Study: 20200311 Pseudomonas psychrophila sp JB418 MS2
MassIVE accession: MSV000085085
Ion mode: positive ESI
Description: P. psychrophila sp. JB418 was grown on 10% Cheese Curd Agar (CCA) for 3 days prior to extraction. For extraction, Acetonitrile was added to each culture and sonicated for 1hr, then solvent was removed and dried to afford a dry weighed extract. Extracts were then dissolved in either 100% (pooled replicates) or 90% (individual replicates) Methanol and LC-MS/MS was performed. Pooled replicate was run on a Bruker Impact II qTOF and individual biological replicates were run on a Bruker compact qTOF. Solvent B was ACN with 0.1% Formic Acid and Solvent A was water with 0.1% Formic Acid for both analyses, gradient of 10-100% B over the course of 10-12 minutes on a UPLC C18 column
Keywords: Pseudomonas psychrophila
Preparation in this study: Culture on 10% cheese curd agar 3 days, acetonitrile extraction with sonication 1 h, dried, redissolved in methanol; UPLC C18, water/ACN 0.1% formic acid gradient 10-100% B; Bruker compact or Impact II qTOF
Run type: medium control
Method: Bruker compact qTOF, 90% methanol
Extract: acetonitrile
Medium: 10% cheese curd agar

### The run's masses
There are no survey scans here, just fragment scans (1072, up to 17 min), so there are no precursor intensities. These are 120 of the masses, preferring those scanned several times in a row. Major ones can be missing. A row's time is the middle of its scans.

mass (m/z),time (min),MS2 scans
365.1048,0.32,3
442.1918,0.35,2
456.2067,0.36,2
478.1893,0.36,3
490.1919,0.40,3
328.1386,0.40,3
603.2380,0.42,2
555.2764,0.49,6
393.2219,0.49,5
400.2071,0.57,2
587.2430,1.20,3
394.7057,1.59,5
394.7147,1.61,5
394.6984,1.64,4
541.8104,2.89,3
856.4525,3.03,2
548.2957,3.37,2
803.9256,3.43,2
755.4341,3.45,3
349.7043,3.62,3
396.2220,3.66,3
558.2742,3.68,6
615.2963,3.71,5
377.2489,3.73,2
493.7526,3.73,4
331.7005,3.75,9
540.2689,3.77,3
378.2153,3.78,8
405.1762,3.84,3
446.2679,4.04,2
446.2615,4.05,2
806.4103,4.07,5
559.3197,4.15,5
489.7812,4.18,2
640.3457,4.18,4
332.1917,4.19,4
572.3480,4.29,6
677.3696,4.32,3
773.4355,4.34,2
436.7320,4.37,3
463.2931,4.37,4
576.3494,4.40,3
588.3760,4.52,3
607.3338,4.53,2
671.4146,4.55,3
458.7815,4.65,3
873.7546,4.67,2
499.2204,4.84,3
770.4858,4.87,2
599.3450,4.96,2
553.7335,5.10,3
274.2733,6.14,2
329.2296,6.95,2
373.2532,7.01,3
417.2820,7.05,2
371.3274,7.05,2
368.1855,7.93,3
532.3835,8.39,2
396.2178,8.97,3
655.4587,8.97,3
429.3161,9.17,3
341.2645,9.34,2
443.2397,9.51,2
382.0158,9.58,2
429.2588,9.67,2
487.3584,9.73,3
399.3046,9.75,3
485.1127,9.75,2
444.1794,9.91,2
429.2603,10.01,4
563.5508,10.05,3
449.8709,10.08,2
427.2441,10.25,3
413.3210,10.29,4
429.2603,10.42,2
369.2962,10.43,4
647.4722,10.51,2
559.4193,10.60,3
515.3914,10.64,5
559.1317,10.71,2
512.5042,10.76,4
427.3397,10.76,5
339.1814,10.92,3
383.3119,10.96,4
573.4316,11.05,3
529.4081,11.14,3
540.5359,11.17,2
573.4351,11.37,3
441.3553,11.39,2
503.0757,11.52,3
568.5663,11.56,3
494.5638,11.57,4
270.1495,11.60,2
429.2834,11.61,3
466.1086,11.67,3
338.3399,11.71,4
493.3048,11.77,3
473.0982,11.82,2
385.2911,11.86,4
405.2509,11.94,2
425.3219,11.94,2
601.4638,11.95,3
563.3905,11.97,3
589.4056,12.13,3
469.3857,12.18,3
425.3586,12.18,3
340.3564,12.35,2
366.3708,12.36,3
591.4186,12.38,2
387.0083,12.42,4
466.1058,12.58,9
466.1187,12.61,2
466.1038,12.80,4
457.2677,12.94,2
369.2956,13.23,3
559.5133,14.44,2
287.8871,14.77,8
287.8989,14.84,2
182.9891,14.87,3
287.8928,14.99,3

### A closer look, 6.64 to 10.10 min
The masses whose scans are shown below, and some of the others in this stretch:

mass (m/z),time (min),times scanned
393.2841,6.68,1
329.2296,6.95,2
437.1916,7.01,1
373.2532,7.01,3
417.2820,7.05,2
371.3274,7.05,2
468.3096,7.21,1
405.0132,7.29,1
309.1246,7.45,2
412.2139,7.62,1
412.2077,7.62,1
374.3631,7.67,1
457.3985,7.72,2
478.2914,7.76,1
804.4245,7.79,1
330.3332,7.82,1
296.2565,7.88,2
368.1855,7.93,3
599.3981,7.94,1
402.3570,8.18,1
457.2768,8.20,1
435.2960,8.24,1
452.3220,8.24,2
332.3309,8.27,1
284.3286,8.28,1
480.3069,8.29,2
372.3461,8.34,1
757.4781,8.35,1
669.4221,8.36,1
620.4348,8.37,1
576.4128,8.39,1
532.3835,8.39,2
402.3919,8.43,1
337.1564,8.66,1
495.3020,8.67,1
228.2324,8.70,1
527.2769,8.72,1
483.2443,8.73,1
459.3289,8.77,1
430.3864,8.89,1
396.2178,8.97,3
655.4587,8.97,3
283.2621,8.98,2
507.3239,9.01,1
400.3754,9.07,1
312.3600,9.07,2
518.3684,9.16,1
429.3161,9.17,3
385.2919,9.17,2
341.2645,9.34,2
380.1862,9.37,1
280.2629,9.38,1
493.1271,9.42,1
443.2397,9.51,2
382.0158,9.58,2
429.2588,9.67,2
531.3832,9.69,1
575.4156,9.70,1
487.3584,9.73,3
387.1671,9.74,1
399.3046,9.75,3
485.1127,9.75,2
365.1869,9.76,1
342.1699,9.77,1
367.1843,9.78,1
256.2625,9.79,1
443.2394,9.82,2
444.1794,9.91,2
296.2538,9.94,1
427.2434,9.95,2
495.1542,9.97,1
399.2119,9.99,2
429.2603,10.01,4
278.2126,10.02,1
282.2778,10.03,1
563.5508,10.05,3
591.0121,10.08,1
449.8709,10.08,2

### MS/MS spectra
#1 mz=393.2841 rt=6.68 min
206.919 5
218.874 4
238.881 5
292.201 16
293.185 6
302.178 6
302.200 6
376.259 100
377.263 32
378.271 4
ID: Tentatively CC(C)(C)C(=O)Nc1cc(NC(=O)C(C)(C)C)cc(NC(=O)C(C)(C)C)c1 (C21H33N3O3, [M+NH4]+). Class: Benzene and substituted derivatives. A better scan would help confirm this.
Peak formulas, by exact mass: 292.201: C16H26N3O2+ | 293.185: C16H25N2O3+ | 376.259: C21H34N3O3+ (loss of NH3)
Candidates for C21H33N3O3 [M+NH4]+, with the chance of each: CC(C)(C)C(=O)Nc1cc(NC(=O)C(C)(C)C)cc(NC(=O)C(C)(C)C)c1 (56%) | N-[3,5-bis(2-methylbutanoylamino)phenyl]-2-methylbutanamide, CCC(C)C(=O)Nc1cc(NC(=O)C(C)CC)cc(NC(=O)C(C)CC)c1 (4%) | something else (40%)

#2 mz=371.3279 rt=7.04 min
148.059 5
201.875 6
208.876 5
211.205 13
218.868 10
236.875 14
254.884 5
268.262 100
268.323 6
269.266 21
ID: Ion formula probably C21H43N2O3+.
Peak formulas, by exact mass: 211.205: C14H27O+ | 268.262: C17H34NO+

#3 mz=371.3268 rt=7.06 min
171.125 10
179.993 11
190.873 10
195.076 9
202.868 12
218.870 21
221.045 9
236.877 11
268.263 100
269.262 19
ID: Ion formula probably C21H43N2O3+.
Peak formulas, by exact mass: 268.263: C17H34NO+

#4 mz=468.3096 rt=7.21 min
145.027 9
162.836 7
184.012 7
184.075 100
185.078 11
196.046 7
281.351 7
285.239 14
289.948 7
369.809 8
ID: Ion formula probably C22H47NO7P+. Class: Glycerophospholipids.
Peak formulas, by exact mass: 145.027: C2H10O5P+ | 184.075: C12H10NO+

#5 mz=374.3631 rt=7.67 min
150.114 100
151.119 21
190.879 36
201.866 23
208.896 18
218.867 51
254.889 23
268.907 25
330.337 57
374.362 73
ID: Ion formula probably C22H48NO3+. Some main peaks are unassigned, so the spectrum may be mixed.

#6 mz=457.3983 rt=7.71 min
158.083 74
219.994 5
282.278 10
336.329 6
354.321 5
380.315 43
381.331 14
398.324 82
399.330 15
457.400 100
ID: Neutral losses: C3H9N to 398.324. Candidate ion formulas, none certain: C26H53N2O4+, score 0.15.

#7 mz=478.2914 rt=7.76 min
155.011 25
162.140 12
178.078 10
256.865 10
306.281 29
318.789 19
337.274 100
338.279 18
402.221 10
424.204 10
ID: Lipid: LPE 18:2 (C23H44NO7P, [M+H]+).
Peak formulas, by exact mass: 155.011: C3H8O5P+ | 306.281: C20H36NO+ | 337.274: C21H37O3+

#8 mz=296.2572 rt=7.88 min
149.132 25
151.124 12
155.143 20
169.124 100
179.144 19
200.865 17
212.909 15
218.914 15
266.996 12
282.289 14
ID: Ion formula probably C18H34NO2+. Some main peaks are unassigned, so the spectrum may be mixed.

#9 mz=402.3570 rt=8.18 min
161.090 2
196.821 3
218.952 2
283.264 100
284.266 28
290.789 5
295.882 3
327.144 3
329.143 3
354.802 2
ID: Ion formula probably C23H48NO4+.
Peak formulas, by exact mass: 283.264: C18H35O2+

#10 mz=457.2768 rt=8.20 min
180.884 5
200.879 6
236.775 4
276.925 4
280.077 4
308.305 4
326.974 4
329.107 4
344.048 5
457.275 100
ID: Ion formula probably C22H42NaO8+. Another ion of the same compound would help confirm this.

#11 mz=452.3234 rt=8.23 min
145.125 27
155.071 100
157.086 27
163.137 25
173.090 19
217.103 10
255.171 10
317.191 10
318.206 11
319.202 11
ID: Ion formula probably C22H46NO8+.
Peak formulas, by exact mass: 155.071: C8H11O3+ | 157.086: C8H13O3+
Candidates for C22H42O8 [M+NH4]+, with the chance of each: CCCCCCCCCCCC(=O)OCC(O)C1OCC(OCCO)C1OCCO (46%) | Bis[2-(2-butoxyethoxy)ethyl] hexandioate, CCCCOCCOCCOC(=O)CCCCC(=O)OCCOCCOCCCC (8%) | something else (46%)

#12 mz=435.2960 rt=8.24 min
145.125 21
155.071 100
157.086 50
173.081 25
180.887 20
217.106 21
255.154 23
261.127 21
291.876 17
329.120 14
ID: Tentatively Bis[2-(2-butoxyethoxy)ethyl] hexandioate, CCCCOCCOCCOC(=O)CCCCC(=O)OCCOCCOCCCC or a related isomer (C22H42O8, [M+H]+). Some main peaks are unassigned, so the spectrum may be mixed.

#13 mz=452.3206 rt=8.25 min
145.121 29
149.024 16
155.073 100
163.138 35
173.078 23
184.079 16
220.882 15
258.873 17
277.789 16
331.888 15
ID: Comes out with scan 12, and the two masses fit one molecule, C22H42O8, as [M+H]+ there and [M+NH4]+ here. The ion is then C22H46NO8+.

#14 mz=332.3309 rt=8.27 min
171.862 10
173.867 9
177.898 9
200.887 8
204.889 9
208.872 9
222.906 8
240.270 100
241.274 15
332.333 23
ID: Composition C23H42N+; not identified further.

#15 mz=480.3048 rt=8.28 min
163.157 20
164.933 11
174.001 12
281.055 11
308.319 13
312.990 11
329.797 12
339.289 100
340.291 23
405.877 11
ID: Composition C23H47NO7P+; not identified further. A better scan would help confirm this.

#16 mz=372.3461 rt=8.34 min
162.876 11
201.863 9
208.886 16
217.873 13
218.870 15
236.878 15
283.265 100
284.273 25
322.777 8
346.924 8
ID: Ion formula probably C22H46NO3+.
Peak formulas, by exact mass: 283.265: C18H35O2+ (loss of C4H11NO)

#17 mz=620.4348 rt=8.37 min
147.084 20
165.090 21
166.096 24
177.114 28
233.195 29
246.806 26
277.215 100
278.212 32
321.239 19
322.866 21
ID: Ion formula probably C32H62NO10+. Some main peaks are unassigned, so the spectrum may be mixed.

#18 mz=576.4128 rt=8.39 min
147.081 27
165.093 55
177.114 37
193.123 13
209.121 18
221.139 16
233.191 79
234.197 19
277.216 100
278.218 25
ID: Ion formula probably C30H58NO9+. A better scan would help confirm this.
Peak formulas, by exact mass: 147.081: C10H11O+ | 177.114: C11H15NO+• | 193.123: C12H17O2+ | 209.121: C15H15N+• | 221.139: C10H21O5+ | 233.191: C16H25O+ | 234.197: C16H26O+• | 277.216: C18H29O2+

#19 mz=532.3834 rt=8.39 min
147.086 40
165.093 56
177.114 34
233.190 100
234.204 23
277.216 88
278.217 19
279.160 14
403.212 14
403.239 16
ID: Ion formula probably C28H54NO8+.
Peak formulas, by exact mass: 233.190: C16H25O+ | 277.216: C18H29O2+ | 279.160: C16H23O4+

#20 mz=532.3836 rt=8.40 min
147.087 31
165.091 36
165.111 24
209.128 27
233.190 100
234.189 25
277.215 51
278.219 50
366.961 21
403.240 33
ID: Ion formula probably C28H54NO8+.

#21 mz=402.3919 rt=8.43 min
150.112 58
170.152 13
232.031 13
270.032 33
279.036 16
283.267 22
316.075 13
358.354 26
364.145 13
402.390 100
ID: By mass alone: 150.112 C6H16NO3+.

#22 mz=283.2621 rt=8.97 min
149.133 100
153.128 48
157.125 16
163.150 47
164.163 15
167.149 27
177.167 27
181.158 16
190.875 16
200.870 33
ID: Ion formula probably C18H35O2+. Some main peaks are unassigned, so the spectrum may be mixed.

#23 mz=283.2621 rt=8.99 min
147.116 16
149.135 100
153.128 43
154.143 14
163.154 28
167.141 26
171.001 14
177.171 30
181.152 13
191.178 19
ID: Ion formula probably C18H35O2+. A better scan would help confirm this. Some main peaks are unassigned, so the spectrum may be mixed.

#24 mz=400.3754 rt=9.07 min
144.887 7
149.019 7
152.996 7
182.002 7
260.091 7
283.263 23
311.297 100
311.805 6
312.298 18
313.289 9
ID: Ion formula probably C24H50NO3+. A better scan would help confirm this.

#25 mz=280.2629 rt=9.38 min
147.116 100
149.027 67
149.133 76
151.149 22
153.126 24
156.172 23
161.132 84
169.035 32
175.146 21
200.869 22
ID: Ion C18H34NO+, likely [M+H]+ of C18H33NO; structure open. Some main peaks are unassigned, so the spectrum may be mixed.

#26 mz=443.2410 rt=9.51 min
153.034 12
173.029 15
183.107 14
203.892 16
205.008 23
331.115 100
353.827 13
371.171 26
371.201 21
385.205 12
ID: Ion formula probably C24H36NaO6+. Some main peaks are unassigned, so the spectrum may be mixed.

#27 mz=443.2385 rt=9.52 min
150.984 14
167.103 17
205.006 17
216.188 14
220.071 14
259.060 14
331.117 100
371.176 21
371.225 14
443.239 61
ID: Ion formula probably C24H36NaO6+. A better scan would help confirm this.

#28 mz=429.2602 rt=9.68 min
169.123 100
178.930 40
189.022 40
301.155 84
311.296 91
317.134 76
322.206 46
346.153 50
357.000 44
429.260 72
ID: Ion formula probably C24H38NaO5+. Another ion of the same compound would help confirm this.

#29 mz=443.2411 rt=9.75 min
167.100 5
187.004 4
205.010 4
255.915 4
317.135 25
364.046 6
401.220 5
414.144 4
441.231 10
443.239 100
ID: Ion formula probably C24H36NaO6+. A better scan would help confirm this.

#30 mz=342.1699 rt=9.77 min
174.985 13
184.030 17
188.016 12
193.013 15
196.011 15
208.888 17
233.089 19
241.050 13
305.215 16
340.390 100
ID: Ion formula probably C20H24NO4+. Some main peaks are unassigned, so the spectrum may be mixed.

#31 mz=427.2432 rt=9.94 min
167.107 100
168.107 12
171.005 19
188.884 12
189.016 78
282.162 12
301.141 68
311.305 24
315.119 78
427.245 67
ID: Ion formula probably C24H36NaO5+. A better scan would help confirm this.
Peak formulas, by exact mass: 167.107: C10H15O2+ | 189.016: C8H6NaO4+ | 315.119: C16H20NaO5+ | 427.245: precursor

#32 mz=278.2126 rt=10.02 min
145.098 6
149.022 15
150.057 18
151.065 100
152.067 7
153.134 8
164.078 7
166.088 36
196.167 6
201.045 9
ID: Composition C17H28NO2+; not identified further. Some main peaks are unassigned, so the spectrum may be mixed.

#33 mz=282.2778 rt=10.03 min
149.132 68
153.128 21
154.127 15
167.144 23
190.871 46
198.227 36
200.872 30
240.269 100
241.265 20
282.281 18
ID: Ion formula probably C18H36NO+. Some main peaks are unassigned, so the spectrum may be mixed.

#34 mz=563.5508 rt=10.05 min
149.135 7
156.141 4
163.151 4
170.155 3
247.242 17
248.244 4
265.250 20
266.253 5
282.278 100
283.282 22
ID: Possibly a dimer of the ion at 282.278. Candidate ion formulas, none certain: C36H71N2O2+, score 0.31.

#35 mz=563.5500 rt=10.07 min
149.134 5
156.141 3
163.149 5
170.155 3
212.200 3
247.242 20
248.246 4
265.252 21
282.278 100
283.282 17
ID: Composition C36H71N2O2+; not identified further. Class: Fatty Acyls.
Peak formulas, by exact mass: 163.149: C12H19+ | 247.242: C18H31+ | 265.252: C18H33O+ | 282.278: C18H36NO+

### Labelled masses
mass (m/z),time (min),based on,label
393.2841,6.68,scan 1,"tentatively CC(C)(C)C(=O)Nc1cc(NC(=O)C(C)(C)C)cc(NC(=O)C(C)(C)C)c1, C21H33N3O3 [M+NH4]+, usually a lab contaminant"
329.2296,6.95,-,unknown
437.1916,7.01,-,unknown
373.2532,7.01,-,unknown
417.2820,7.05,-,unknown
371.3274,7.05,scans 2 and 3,tentatively C21H43N2O3+
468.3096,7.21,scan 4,tentatively C22H47NO7P+
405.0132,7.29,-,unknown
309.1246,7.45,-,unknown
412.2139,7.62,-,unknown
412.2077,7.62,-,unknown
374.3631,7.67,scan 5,tentatively C22H48NO3+ (the spectrum may be mixed)
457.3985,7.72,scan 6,unknown
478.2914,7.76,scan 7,"LPE 18:2, C23H44NO7P [M+H]+"
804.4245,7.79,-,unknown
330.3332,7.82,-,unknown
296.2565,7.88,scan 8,tentatively C18H34NO2+ (the spectrum may be mixed)
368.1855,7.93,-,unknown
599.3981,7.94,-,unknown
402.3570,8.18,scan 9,tentatively C23H48NO4+
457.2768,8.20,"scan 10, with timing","probably [M+Na]+ of the molecule that gives 435.2960 (tentatively Bis[2-(2-butoxyethoxy)ethyl] hexandioate or an isomer), usually a lab contaminant"
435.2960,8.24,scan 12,"tentatively Bis[2-(2-butoxyethoxy)ethyl] hexandioate or an isomer, C22H42O8 [M+H]+ (the spectrum may be mixed), usually a lab contaminant"
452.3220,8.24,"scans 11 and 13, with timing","probably [M+NH4]+ of the molecule that gives 435.2960 (tentatively Bis[2-(2-butoxyethoxy)ethyl] hexandioate or an isomer), usually a lab contaminant"
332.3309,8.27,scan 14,probably C23H42N+
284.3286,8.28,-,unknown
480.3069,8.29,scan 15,probably C23H47NO7P+
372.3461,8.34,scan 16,tentatively C22H46NO3+
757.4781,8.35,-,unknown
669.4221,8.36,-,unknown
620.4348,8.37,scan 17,tentatively C32H62NO10+ (the spectrum may be mixed)
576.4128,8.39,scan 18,tentatively C30H58NO9+
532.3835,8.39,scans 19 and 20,tentatively C28H54NO8+
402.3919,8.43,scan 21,unknown
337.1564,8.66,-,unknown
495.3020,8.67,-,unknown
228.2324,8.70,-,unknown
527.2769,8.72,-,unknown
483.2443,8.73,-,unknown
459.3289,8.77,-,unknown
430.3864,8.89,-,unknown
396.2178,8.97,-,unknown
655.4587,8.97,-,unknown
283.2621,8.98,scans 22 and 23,tentatively C18H35O2+ (the spectrum may be mixed)
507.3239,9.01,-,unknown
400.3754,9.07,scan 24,tentatively C24H50NO3+
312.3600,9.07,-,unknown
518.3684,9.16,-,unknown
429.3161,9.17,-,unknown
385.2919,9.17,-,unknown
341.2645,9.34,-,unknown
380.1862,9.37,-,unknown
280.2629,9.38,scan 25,probably C18H33NO [M+H]+ (the spectrum may be mixed)
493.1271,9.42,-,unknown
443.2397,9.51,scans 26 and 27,tentatively C24H36NaO6+ (the spectrum may be mixed)
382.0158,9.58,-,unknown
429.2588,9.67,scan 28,tentatively C24H38NaO5+
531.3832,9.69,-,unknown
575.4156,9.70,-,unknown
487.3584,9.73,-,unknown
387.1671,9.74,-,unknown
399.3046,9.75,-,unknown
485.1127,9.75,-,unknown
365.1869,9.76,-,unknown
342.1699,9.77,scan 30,tentatively C20H24NO4+ (the spectrum may be mixed)
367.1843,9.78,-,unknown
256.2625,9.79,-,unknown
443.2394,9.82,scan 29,tentatively C24H36NaO6+
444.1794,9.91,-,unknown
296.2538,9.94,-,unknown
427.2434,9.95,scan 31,tentatively C24H36NaO5+
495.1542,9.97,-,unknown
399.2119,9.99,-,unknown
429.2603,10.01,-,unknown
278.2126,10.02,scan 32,probably C17H28NO2+ (the spectrum may be mixed)
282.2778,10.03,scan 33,tentatively C18H36NO+ (the spectrum may be mixed)
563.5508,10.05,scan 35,C36H71N2O2+
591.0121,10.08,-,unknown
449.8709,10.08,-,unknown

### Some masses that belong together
- At 8.24 min, 3 masses probably come from one molecule, tentatively Bis[2-(2-butoxyethoxy)ethyl] hexandioate or an isomer (C22H42O8), usually a lab contaminant: 435.2960 [M+H]+, 457.2768 [M+Na]+ and 452.3220 [M+NH4]+.